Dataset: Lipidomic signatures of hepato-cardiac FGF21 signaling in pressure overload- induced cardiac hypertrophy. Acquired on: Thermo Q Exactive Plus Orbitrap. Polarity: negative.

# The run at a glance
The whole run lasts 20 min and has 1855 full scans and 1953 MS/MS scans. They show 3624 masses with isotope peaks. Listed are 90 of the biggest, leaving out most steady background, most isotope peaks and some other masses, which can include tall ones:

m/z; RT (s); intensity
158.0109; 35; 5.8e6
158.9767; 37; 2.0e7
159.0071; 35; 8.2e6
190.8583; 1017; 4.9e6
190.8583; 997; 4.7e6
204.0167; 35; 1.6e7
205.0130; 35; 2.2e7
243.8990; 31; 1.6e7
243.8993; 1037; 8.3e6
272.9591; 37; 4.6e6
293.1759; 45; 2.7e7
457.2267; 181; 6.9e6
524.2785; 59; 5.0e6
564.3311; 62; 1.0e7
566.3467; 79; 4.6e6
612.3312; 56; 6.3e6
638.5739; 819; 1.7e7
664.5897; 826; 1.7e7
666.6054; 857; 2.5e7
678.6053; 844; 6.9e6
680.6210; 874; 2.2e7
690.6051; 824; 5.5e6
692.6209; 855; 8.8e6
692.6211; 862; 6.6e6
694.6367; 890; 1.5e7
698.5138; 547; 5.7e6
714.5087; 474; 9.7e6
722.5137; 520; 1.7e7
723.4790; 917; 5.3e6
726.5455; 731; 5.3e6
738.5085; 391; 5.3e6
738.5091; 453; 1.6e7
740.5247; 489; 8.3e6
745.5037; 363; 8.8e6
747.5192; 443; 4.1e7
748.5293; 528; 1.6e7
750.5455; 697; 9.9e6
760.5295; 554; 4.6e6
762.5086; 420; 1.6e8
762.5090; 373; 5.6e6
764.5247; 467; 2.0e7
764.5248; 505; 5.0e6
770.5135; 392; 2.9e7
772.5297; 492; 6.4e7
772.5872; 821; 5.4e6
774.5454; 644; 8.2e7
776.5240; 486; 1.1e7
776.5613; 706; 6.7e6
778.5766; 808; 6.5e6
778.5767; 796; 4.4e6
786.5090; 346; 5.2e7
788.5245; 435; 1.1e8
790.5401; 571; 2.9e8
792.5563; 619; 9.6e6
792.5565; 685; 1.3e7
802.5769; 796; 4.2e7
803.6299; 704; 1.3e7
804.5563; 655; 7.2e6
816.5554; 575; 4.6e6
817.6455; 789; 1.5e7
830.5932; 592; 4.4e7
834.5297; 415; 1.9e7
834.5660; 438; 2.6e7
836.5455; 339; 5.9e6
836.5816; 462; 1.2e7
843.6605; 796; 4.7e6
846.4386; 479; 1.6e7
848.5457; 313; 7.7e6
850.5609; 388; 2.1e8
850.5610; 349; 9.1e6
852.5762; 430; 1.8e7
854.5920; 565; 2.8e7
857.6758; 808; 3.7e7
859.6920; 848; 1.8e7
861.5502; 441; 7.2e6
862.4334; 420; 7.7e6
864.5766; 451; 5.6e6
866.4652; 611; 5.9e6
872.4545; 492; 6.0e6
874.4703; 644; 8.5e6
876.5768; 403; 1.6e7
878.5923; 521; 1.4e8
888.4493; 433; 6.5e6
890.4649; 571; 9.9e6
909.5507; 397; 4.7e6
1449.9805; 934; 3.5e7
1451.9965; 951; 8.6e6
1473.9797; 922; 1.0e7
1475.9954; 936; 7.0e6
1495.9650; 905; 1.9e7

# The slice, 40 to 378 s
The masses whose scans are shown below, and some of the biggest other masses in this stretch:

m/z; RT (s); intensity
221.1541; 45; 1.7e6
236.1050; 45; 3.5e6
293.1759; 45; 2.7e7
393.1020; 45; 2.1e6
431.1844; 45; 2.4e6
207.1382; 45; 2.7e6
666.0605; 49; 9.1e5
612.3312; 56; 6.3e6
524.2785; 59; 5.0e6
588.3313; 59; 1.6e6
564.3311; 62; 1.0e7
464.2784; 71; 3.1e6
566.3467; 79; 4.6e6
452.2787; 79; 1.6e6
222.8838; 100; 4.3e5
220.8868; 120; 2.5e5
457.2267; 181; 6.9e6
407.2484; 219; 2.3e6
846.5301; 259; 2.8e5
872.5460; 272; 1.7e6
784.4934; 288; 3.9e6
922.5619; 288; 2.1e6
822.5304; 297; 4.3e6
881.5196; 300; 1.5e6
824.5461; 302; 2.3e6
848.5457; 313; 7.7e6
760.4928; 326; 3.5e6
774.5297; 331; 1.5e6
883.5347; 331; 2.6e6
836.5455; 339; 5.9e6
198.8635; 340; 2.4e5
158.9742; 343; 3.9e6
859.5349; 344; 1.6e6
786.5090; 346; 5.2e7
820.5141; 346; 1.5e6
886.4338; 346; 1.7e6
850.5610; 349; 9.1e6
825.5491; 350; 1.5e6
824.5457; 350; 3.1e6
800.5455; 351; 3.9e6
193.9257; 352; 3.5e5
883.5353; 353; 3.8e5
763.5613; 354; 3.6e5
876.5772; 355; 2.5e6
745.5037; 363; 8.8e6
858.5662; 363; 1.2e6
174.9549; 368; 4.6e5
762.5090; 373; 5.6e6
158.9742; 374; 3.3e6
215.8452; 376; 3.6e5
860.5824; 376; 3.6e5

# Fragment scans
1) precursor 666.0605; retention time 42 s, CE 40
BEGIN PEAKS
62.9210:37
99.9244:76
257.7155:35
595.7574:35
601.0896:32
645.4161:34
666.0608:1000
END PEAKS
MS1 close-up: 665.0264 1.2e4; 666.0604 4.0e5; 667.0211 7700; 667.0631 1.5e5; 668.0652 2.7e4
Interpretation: Likely inorganic or metal-containing ion. (p = 0.65)

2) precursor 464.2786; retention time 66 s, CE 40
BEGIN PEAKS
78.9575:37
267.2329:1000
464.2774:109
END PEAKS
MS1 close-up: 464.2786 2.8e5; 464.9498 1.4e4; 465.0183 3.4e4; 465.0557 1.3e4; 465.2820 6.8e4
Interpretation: Lipid LPE 17:1 (C22H44NO7P, [M-H]-); chains and positions are not fixed. (p = 0.90).
Peak assignments: 464.2774 C22H43NO7P- (precursor); 267.2329 C17H31O2-

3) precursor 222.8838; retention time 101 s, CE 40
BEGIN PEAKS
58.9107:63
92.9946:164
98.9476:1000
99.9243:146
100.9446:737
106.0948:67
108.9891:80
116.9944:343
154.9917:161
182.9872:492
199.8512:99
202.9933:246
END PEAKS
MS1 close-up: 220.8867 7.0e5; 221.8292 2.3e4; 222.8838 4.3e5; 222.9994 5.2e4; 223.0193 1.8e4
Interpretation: Likely inorganic or metal-containing ion. (p = 0.80)

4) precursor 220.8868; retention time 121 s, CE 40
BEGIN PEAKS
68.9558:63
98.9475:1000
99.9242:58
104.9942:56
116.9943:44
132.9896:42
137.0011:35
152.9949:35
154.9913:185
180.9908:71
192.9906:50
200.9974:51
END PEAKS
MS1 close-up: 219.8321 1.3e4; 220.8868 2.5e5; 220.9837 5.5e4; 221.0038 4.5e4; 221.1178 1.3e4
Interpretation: Likely inorganic or metal-containing ion. (p = 0.80)

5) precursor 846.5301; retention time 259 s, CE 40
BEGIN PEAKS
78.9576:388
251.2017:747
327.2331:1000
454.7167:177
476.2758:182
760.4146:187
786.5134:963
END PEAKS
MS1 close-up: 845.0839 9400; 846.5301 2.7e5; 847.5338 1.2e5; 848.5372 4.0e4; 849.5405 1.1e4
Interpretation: C47H77NO10P-; most likely C46H76NO8P as [M+HCOO]-. No structure assigned. (p = 0.97).
Peak assignments: 327.2331 C22H31O2-; 251.2017 C16H27O2-

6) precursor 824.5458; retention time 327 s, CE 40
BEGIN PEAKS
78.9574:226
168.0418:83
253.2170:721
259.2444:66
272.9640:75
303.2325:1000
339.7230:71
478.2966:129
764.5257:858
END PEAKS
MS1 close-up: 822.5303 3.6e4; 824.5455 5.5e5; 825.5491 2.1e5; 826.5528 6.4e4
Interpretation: Fragments are those of a phosphatidylcholine. Mass fits PC 16:1_20:4, C44H78NO8P, as [M+HCOO]-.
Peak assignments: 303.2325 C20H31O2-; 253.2170 C16H29O2-

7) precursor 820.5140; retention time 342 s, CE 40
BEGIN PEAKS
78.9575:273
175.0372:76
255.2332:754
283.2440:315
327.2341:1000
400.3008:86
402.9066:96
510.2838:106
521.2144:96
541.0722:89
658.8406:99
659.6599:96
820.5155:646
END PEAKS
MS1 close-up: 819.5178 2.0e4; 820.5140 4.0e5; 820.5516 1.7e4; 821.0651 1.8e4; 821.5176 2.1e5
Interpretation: C45H75NO10P-; most likely C45H76NO10P as [M-H]-. No structure assigned.

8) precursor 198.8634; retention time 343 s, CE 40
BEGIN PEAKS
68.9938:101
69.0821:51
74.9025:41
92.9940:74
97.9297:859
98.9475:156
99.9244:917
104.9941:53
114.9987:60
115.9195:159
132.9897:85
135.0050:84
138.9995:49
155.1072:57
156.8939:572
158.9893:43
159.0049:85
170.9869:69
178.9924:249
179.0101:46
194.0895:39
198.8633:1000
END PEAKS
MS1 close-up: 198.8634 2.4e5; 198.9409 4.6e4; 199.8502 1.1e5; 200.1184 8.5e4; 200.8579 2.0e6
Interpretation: Likely inorganic or metal-containing ion. (p = 0.80)

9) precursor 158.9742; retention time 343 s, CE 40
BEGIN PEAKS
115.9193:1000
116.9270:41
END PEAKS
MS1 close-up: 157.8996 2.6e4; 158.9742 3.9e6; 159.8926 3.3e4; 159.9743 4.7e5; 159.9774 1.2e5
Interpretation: Likely inorganic or metal-containing ion. (p = 0.80)

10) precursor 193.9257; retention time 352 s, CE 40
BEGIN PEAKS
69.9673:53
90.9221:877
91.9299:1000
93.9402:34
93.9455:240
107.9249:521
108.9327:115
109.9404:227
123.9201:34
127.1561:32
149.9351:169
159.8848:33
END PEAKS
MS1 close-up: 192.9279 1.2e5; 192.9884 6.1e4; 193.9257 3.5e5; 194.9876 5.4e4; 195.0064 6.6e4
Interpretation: Likely inorganic or metal-containing ion. (p = 0.80)

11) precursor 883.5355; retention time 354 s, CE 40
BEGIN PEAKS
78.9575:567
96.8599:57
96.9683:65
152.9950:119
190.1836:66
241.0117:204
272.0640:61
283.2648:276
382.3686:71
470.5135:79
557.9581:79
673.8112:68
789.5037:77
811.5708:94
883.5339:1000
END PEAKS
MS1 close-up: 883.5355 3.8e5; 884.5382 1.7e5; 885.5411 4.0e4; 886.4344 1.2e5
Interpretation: Ion formula C47H80O13P-; adduct and structure open.

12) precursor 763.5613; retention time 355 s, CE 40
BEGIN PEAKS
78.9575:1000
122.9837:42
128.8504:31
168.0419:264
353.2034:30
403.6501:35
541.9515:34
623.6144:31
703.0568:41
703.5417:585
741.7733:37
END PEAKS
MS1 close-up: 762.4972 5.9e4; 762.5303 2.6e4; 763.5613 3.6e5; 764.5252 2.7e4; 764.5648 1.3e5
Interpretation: Ion formula probably C40H80N2O9P-. Some main peaks are unassigned, so the spectrum may be mixed.

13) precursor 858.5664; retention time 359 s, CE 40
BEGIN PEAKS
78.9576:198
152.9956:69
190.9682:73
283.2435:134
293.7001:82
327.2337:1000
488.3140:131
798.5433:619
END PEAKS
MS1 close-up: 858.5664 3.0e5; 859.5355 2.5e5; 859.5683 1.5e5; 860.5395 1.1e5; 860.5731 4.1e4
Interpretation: Likely the lipid PC O-40:9 (C48H80NO7P, [M+HCOO]-). (p = 0.70).
Peak assignments: 798.5433 C47H77NO7P- (loss of C2H4O2); 488.3140 C25H47NO6P-; 283.2435 C21H31-; 152.9956 C3H6O5P-

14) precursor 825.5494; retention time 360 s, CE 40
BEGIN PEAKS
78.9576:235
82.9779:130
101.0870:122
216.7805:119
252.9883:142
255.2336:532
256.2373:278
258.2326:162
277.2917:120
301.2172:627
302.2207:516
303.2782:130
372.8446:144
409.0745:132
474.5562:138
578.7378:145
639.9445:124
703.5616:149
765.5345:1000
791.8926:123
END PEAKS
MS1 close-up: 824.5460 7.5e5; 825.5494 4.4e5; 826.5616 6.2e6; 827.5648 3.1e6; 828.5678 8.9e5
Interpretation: Ion formula C45H79NO10P-; adduct and structure open. What was isolated is the M+1 isotope of that ion.

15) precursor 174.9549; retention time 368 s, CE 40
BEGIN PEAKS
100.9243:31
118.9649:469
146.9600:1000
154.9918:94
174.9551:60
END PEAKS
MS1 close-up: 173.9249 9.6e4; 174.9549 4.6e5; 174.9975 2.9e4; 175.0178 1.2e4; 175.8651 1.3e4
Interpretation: Likely inorganic or metal-containing ion. (p = 0.80)

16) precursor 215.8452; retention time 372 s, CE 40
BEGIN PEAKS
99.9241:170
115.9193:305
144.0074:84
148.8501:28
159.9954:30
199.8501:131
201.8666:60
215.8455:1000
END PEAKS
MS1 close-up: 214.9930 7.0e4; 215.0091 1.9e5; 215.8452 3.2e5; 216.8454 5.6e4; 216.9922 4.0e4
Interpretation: Likely inorganic or metal-containing ion. (p = 0.80)

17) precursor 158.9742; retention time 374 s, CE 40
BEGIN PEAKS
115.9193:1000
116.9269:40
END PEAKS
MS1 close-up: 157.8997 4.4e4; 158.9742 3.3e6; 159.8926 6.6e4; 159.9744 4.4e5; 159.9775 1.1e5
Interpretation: Likely inorganic or metal-containing ion. (p = 0.80)

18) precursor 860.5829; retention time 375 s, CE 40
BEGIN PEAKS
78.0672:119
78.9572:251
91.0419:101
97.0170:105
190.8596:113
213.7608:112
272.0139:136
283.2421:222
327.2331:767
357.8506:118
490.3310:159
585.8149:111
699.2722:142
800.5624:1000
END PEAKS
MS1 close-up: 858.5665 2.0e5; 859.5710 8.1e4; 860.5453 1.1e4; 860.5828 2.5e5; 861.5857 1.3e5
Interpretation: Ion formula C49H83NO9P-; adduct and structure open.

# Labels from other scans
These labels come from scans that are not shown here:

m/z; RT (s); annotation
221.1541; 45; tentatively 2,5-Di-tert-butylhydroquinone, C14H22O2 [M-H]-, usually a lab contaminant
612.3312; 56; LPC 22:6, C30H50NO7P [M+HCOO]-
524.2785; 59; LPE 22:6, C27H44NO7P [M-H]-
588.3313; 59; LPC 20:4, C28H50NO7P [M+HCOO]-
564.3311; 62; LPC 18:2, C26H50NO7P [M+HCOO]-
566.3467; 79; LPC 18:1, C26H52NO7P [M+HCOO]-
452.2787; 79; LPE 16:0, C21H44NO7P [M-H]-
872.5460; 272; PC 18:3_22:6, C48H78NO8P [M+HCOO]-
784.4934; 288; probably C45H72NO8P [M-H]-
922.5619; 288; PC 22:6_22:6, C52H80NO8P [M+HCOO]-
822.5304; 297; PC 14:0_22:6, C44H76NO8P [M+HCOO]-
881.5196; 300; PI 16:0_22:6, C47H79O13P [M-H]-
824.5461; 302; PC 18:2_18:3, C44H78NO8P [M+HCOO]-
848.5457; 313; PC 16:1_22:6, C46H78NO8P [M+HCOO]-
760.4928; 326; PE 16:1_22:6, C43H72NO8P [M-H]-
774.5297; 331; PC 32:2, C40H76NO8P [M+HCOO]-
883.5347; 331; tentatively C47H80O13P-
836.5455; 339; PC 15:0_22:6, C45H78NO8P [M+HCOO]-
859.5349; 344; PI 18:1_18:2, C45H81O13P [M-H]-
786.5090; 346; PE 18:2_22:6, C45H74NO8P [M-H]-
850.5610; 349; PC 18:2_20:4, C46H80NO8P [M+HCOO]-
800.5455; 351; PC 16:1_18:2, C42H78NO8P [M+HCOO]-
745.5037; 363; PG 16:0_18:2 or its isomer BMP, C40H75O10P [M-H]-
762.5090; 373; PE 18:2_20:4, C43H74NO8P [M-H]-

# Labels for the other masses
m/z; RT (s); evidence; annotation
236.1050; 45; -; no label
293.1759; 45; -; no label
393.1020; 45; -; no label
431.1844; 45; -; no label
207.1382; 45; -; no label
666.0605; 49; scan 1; probably an inorganic or metal-containing ion
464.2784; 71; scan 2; LPE 17:1, C22H44NO7P [M-H]-, often an added standard
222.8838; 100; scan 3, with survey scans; probably an isotope peak of 220.8867
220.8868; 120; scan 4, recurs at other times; probably an inorganic or metal-containing ion (perhaps background, or a peak's tail)
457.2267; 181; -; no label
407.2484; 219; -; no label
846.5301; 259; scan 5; probably C46H76NO8P [M+HCOO]-
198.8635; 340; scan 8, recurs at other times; probably an inorganic or metal-containing ion (perhaps background, or a peak's tail)
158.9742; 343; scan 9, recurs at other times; probably an inorganic or metal-containing ion (perhaps background, or a peak's tail)
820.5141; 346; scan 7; probably C45H76NO10P [M-H]-
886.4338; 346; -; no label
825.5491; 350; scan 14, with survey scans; probably an isotope peak of 824.5457
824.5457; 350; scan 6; PC 16:1_20:4, C44H78NO8P [M+HCOO]-
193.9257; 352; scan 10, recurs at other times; probably an inorganic or metal-containing ion (perhaps background, or a peak's tail)
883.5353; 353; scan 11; probably C47H80O13P-
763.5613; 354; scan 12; tentatively C40H80N2O9P- (the spectrum may be mixed)
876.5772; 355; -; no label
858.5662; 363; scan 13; likely PC O-40:9, C48H80NO7P [M+HCOO]-
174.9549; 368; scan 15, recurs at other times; probably an inorganic or metal-containing ion (perhaps background, or a peak's tail)
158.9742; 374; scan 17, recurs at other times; probably an inorganic or metal-containing ion (perhaps background, or a peak's tail)
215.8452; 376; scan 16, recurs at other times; probably an inorganic or metal-containing ion (perhaps background, or a peak's tail)
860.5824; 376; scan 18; probably C49H83NO9P-